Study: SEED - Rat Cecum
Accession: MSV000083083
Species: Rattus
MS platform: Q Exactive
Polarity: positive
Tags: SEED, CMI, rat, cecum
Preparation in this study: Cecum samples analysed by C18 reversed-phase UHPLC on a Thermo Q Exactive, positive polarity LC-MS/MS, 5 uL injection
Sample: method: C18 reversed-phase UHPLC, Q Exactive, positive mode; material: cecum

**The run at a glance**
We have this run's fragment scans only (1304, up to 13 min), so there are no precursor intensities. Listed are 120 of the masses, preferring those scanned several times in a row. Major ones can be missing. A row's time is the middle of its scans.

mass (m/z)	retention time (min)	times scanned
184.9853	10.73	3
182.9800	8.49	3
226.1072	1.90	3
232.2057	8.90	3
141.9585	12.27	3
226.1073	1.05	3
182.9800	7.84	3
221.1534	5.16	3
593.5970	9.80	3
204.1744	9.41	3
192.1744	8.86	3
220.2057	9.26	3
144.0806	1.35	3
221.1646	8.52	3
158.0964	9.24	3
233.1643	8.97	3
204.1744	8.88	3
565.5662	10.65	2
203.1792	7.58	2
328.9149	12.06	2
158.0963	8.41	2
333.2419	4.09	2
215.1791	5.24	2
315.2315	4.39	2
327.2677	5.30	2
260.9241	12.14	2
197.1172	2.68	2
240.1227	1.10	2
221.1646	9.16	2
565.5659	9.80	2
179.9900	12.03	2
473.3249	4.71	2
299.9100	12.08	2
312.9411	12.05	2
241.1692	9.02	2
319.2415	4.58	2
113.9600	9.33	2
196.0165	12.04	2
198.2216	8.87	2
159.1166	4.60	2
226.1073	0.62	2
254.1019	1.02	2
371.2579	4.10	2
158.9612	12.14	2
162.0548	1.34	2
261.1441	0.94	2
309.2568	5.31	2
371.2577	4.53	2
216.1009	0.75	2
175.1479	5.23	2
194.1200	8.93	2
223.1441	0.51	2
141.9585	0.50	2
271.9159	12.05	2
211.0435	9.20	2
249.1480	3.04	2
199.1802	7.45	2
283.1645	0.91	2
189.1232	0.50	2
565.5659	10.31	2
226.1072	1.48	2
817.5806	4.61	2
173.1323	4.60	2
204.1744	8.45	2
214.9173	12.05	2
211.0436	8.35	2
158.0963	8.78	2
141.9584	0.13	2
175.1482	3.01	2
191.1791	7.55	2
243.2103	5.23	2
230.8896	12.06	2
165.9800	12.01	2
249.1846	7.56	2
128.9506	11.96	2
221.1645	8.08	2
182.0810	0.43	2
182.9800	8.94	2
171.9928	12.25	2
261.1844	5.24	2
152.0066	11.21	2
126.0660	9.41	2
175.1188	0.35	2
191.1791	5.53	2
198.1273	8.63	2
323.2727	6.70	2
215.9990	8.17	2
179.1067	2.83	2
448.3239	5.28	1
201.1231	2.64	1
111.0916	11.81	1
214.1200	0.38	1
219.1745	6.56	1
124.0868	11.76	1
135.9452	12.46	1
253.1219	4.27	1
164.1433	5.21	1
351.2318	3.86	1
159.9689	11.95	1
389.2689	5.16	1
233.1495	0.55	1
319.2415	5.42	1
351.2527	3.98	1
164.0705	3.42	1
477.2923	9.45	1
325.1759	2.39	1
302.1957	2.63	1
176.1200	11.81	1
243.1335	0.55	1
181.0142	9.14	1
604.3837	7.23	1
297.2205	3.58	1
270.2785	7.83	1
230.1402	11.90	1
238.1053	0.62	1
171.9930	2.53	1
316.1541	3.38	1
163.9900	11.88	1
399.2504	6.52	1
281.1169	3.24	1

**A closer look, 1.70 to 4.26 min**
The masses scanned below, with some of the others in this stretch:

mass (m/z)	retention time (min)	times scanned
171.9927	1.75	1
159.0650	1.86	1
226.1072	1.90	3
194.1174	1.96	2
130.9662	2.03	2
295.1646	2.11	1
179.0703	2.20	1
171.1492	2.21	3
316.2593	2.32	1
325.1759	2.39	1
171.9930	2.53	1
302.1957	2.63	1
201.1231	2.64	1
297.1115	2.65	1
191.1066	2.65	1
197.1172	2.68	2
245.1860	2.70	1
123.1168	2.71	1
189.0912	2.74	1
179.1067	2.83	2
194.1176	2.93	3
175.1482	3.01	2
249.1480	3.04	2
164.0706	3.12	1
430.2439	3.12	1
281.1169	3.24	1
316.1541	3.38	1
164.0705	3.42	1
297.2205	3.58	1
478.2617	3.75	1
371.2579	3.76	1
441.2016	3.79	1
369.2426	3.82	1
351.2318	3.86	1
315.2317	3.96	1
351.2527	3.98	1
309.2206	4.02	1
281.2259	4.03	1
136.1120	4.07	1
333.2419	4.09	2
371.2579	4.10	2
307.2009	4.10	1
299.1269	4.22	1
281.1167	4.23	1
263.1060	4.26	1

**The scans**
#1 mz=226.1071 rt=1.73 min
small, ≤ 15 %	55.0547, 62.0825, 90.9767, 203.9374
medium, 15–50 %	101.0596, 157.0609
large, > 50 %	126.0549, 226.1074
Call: Best ion formula, uncertain: C11H16NO4+.
Structure candidates for C11H15NO4 [M+H]+, most likely first:
5-(3-hydroxy-2-methyl-4-oxo-1-pyridinyl)pentanoic acid, Cc1c(O)c(=O)ccn1CCCCC(=O)O, p=0.35
something else, p=0.65
Peaks:
55.0547: C4H7+
101.0596: C5H9O2+
126.0549: C6H8NO2+
226.1074: C11H16NO4+ (precursor)

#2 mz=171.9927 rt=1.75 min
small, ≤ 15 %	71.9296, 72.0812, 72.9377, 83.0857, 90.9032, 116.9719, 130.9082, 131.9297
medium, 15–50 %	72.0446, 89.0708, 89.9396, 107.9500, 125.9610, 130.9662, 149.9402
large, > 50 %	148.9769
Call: Likely inorganic or metal-containing ion.

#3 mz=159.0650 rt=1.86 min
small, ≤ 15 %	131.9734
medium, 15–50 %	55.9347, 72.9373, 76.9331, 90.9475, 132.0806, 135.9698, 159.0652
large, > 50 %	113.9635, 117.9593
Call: Likely inorganic or metal-containing ion.

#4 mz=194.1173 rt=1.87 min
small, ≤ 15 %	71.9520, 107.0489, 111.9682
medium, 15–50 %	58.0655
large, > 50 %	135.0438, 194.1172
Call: Tentatively (4-carboxyphenyl)methyl-trimethylazanium, C[N+](C)(C)Cc1ccc(C(=O)O)cc1 (C11H16NO2, [M]+).
Structure candidates for C11H16NO2 [M]+, most likely first:
(4-carboxyphenyl)methyl-trimethylazanium, C[N+](C)(C)Cc1ccc(C(=O)O)cc1, p=0.58
(3-carboxyphenyl)methyl-trimethylazanium, C[N+](C)(C)Cc1cccc(C(=O)O)c1, p=0.06
something else, p=0.36
Peaks:
58.0655: C3H8N+
135.0438: C8H7O2+ (C3H9N lost)
194.1172: C11H16NO2+ (precursor)

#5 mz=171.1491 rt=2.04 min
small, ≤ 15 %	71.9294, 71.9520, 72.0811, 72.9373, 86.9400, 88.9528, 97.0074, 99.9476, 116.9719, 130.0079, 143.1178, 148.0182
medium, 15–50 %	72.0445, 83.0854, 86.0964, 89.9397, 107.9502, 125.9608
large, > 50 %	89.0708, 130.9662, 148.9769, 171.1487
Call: Best ion formula, uncertain: C9H19N2O+. Much of the strong signal is not assigned to this ion.

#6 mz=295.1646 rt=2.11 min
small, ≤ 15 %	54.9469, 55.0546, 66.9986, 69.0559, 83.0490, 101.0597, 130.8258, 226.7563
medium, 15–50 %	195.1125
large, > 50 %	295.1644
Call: Ion C15H23N2O4+, likely [M+H]+ of C15H22N2O4; structure open.
Peaks:
55.0546: C4H7+
83.0490: C5H7O+
101.0597: C5H9O2+
195.1125: C10H15N2O2+
295.1644: C15H23N2O4+ (precursor)

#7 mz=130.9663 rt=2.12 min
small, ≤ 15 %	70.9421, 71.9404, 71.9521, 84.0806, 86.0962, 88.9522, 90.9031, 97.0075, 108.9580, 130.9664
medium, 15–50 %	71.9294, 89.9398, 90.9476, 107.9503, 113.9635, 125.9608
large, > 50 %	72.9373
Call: Likely inorganic or metal-containing ion.

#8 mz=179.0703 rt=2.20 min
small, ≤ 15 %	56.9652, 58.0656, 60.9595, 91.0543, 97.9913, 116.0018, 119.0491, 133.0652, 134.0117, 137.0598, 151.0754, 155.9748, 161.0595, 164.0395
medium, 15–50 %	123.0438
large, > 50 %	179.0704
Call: Ion C10H11O3+, likely [M+H]+ of C10H10O3; structure open.
Structure candidates for C10H10O3 [M+H]+, most likely first:
5,6-dihydroxy-2-methyl-2,3-dihydroinden-1-one, CC1Cc2cc(O)c(O)cc2C1=O, p=0.09
Coniferyl aldehyde, COc1cc(C=CC=O)ccc1O, p=0.05
something else, p=0.86
Peaks:
91.0543: C7H7+ (C3H4O3 lost)
119.0491: C8H7O+ (C2H4O2 lost)
123.0438: C7H7O2+ (C3H4O lost)
133.0652: C9H9O+ (CH2O2 lost)
137.0598: C8H9O2+ (C2H2O lost)
151.0754: C9H11O2+ (CO lost)
161.0595: C10H9O2+ (H2O lost)
179.0704: C10H11O3+ (precursor)

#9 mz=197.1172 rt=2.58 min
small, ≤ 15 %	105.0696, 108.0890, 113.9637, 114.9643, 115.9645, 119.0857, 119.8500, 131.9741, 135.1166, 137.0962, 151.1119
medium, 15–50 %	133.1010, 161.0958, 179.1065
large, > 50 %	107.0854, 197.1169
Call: C11H16O3, [M+H]+: Loliolide or an isomer (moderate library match). CC1(C)CC(O)CC2(C)OC(=O)C=C12. Class: Organoheterocyclic compounds / Benzofurans.
Peaks:
105.0696: C8H9+ (C3H8O3 lost)
107.0854: C8H11+ (C3H6O3 lost)
119.0857: C9H11+ (C2H6O3 lost)
133.1010: C10H13+ (CH2O2 + H2O lost)
135.1166: C10H15+ (CH2O3 lost)
137.0962: C9H13O+ (C2H4O2 lost)
151.1119: C10H15O+ (CH2O2 lost)
161.0958: C11H13O+ (2 H2O lost)
179.1065: C11H15O2+ (H2O lost)
197.1169: C11H17O3+ (precursor)

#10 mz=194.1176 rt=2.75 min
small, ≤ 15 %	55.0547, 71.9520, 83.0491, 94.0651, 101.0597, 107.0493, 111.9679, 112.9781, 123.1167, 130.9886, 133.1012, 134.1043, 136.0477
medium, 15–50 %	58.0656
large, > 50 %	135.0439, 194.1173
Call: The ion is C11H16NO2+.
Structure candidates for C11H16NO2 [M]+, most likely first:
(4-carboxyphenyl)methyl-trimethylazanium, C[N+](C)(C)Cc1ccc(C(=O)O)cc1, p=0.18
(3-carboxyphenyl)methyl-trimethylazanium, C[N+](C)(C)Cc1cccc(C(=O)O)c1, p=0.04
something else, p=0.78
Peaks:
55.0547: C4H7+
58.0656: C3H8N+
94.0651: C6H8N+
123.1167: C9H15+ (C2HNO2 lost)
133.1012: C10H13+ (CH3NO2 lost)
135.0439: C8H7O2+ (C3H9N lost)
194.1173: C11H16NO2+ (precursor)

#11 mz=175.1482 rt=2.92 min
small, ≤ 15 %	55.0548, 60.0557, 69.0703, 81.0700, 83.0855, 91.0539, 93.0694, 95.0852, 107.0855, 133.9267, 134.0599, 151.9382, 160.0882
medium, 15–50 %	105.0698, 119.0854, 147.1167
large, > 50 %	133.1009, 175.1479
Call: The ion is C13H19+.
Structure candidates for C13H20O [M+H-H2O]+, most likely first:
2,5,5-trimethyl-1,3,6,7-tetrahydronaphthalen-2-ol, CC1(O)CC=C2C(=CCCC2(C)C)C1, p=0.12
CC1=CC2=CC(O)CC(C)(C)C2CC1 (in silico), p=0.03
something else, p=0.85
Peaks:
69.0703: C5H9+
81.0700: C6H9+ (C7H10 lost)
83.0855: C6H11+ (C7H8 lost)
91.0539: C7H7+ (C6H12 lost)
95.0852: C7H11+ (C6H8 lost)
105.0698: C8H9+ (C5H10 lost)
107.0855: C8H11+ (C5H8 lost)
119.0854: C9H11+ (C4H8 lost)
133.1009: C10H13+ (C3H6 lost)
147.1167: C11H15+ (C2H4 lost)
175.1479: C13H19+ (precursor)

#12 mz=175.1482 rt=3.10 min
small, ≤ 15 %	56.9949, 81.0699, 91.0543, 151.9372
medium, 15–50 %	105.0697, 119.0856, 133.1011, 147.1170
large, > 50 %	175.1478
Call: The ion is C13H19+.
Structure candidates for C13H20O [M+H-H2O]+, most likely first:
2,5,5-trimethyl-1,3,6,7-tetrahydronaphthalen-2-ol, CC1(O)CC=C2C(=CCCC2(C)C)C1, p=0.12
CC1=CC2=CC(O)CC(C)(C)C2CC1 (in silico), p=0.03
something else, p=0.85
Peaks:
81.0699: C6H9+ (C7H10 lost)
91.0543: C7H7+ (C6H12 lost)
105.0697: C8H9+ (C5H10 lost)
119.0856: C9H11+ (C4H8 lost)
133.1011: C10H13+ (C3H6 lost)
147.1170: C11H15+ (C2H4 lost)
175.1478: C13H19+ (precursor)

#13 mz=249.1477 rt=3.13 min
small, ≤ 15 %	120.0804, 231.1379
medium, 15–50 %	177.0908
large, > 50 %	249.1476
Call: The ion is C15H21O3+.
Peaks:
177.0908: C11H13O2+ (C4H8O lost)
231.1379: C15H19O2+ (H2O lost)
249.1476: C15H21O3+ (precursor)

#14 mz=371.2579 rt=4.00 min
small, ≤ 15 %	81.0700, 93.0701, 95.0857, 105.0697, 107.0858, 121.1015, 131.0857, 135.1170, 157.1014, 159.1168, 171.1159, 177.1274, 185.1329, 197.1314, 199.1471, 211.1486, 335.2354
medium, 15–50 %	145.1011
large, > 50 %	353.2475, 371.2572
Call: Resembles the [M+H]+ spectrum of 9-acetyl-17-hydroxy-10,14-dimethyl-20-oxahexacyclo[11.9.0.0<2,10>.0<4,9>.0<14, 19>.0<19,21>]docosane (CC(=O)C12CCCCC1CC1C3CC4OC45CC(O)CCC5(C)C3CCC12C, m/z 387.2894); the precursor differs by -CH4. Likely C24H34O3, observed as [M+H]+. The link is tentative.
Peaks:
81.0700: C6H9+
93.0701: C7H9+
95.0857: C7H11+
105.0697: C8H9+
107.0858: C8H11+
121.1015: C9H13+
131.0857: C10H11+
135.1170: C10H15+
145.1011: C11H13+
157.1014: C12H13+
159.1168: C12H15+
171.1159: C13H15+
177.1274: C12H17O+
185.1329: C14H17+
197.1314: C15H17+
199.1471: C15H19+
211.1486: C16H19+
353.2475: C24H33O2+ (H2O lost)
371.2572: C24H35O3+ (precursor)

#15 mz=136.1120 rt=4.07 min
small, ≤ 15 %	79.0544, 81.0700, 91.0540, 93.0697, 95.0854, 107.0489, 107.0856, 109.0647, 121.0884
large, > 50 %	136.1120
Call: The ion is C9H14N+.
Peaks:
79.0544: C6H7+ (C3H7N lost)
81.0700: C6H9+ (C3H5N lost)
91.0540: C7H7+ (C2H7N lost)
93.0697: C7H9+ (C2H5N lost)
95.0854: C7H11+ (C2H3N lost)
107.0856: C8H11+ (CH3N lost)
121.0884: C8H11N+•
136.1120: C9H14N+ (precursor)

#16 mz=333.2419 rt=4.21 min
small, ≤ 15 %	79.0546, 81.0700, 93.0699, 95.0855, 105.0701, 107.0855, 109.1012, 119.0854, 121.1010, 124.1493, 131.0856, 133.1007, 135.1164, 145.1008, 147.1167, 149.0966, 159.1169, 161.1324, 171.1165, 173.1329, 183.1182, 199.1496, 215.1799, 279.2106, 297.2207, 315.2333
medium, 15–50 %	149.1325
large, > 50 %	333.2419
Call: Ion C21H33O3+, likely [M+H]+ of C21H32O3; structure open. Likely class: Steroids and steroid derivatives.
Structure candidates for C21H32O3 [M+H]+, most likely first:
CC12CCC3C(CCC4CC(O)CCC43C)C1CC=C2C(=O)CO (in silico), p=0.10
Alfaxalone, CC(=O)C1CCC2C3CCC4CC(O)CCC4(C)C3C(=O)CC12C, p=0.07
CC(=O)C1=CC(O)C2C3CCC4CC(O)CCC4(C)C3CCC12C, p=0.06
CC(=O)C1CC2C3CCC4CC(O)CCC4(C)C3CCC2(C)C1=O, p=0.04
CC(=O)C12OC1CC1C3CCC4CC(O)CCC4(C)C3CCC12C, p=0.03
something else, p=0.70
Peaks:
79.0546: C6H7+
81.0700: C6H9+
93.0699: C7H9+
95.0855: C7H11+
105.0701: C8H9+
107.0855: C8H11+
109.1012: C8H13+
119.0854: C9H11+
121.1010: C9H13+
131.0856: C10H11+
133.1007: C10H13+
135.1164: C10H15+
145.1008: C11H13+
147.1167: C11H15+
149.0966: C10H13O+
149.1325: C11H17+
159.1169: C12H15+
161.1324: C12H17+
171.1165: C13H15+
173.1329: C13H17+
215.1799: C16H23+
279.2106: C21H27+ (3 H2O lost)
297.2207: C21H29O+ (2 H2O lost)
333.2419: C21H33O3+ (precursor)

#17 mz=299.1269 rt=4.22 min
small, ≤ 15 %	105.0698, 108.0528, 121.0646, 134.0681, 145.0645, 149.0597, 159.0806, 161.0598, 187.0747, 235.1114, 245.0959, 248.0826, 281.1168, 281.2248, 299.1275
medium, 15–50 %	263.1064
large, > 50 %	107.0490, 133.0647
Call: [M+H]+, C18H18O4, c1(O)cccc(CC2COC(=O)C2Cc2cccc(O)c2)c1, Enterolactone [level 2]. (Furanoid lignans).
Peaks:
105.0698: C8H9+
107.0490: C7H7O+ (*Cc1cccc(O)c1)
121.0646: C8H9O+
133.0647: C9H9O+
145.0645: C10H9O+
149.0597: C9H9O2+
159.0806: C11H11O+
161.0598: C10H9O2+
187.0747: C12H11O2+
235.1114: C17H15O+ (CH2O2 + H2O lost)
245.0959: C18H13O+ (3 H2O lost)
263.1064: C18H15O2+ (2 H2O lost)
281.1168: C18H17O3+ (H2O lost)
299.1275: C18H19O4+ (precursor)

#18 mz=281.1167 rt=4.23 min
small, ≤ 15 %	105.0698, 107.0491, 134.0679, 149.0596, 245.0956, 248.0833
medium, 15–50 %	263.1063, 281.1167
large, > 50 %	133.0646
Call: Appears at about the same time as scan 17, and together they fit one molecule, C18H18O4, as [M+H]+ there and [M+H-H2O]+ here. The ion is then C18H17O3+.
Peaks:
105.0698: C8H9+
107.0491: C7H7O+
133.0646: C9H9O+
149.0596: C9H9O2+
245.0956: C18H13O+ (2 H2O lost)
263.1063: C18H15O2+ (H2O lost)
281.1167: C18H17O3+ (precursor)

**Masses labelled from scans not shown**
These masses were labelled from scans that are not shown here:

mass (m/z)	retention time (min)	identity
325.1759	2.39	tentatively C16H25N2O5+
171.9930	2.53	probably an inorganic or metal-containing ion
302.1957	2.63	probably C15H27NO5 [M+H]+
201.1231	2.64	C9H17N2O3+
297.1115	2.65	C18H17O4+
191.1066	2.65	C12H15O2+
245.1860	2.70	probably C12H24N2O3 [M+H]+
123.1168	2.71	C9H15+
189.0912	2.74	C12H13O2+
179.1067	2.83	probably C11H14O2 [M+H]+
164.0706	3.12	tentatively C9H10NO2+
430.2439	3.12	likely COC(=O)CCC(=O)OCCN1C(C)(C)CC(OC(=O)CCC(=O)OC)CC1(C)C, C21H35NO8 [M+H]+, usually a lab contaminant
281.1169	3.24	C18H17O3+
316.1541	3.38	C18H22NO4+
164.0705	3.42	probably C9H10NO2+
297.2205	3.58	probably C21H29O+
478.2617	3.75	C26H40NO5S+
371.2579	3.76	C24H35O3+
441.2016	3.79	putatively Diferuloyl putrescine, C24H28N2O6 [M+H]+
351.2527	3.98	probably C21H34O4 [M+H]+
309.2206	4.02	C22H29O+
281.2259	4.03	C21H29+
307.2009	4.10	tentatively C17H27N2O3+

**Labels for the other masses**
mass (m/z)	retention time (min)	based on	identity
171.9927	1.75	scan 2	probably an inorganic or metal-containing ion
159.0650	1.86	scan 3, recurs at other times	probably an inorganic or metal-containing ion (perhaps background, or a peak's tail)
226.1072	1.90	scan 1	tentatively C11H16NO4+
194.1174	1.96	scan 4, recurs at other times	tentatively (4-carboxyphenyl)methyl-trimethylazanium, C11H16NO2 [M]+, usually a lab contaminant (perhaps background, or a peak's tail)
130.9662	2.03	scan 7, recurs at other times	probably an inorganic or metal-containing ion (perhaps background, or a peak's tail)
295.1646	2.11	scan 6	probably C15H22N2O4 [M+H]+
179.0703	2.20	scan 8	probably C10H10O3 [M+H]+
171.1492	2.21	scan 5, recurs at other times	tentatively C9H19N2O+ (the spectrum may be mixed) (perhaps background, or a peak's tail)
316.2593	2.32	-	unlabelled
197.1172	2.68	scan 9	tentatively Loliolide or an isomer, C11H16O3 [M+H]+
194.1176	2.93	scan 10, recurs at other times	C11H16NO2+ (perhaps background, or a peak's tail)
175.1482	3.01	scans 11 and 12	C13H19+
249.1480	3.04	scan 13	C15H21O3+
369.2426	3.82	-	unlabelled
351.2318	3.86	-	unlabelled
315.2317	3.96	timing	probably [M+H-2H2O]+ of the molecule that gives 351.2527 (C21H34O4)
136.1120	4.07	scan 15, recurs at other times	C9H14N+ (perhaps background, or a peak's tail)
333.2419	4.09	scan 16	probably C21H32O3 [M+H]+
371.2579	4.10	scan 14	probably C24H34O3 [M+H]+
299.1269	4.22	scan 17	putatively Enterolactone, C18H18O4 [M+H]+
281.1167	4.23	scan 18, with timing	probably [M+H-H2O]+ of the molecule that gives 299.1269 (putatively Enterolactone)
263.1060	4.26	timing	probably [M+H-2H2O]+ of the molecule that gives 299.1269 (putatively Enterolactone)

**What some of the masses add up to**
- At 3.98 min, 2 masses probably come from one molecule, C21H34O4: 351.2527 [M+H]+ and 315.2317 [M+H-2H2O]+.
- At 4.22 min, 3 masses probably come from one molecule, putatively Enterolactone (C18H18O4): 299.1269 [M+H]+, 281.1167 [M+H-H2O]+ and 263.1060 [M+H-2H2O]+.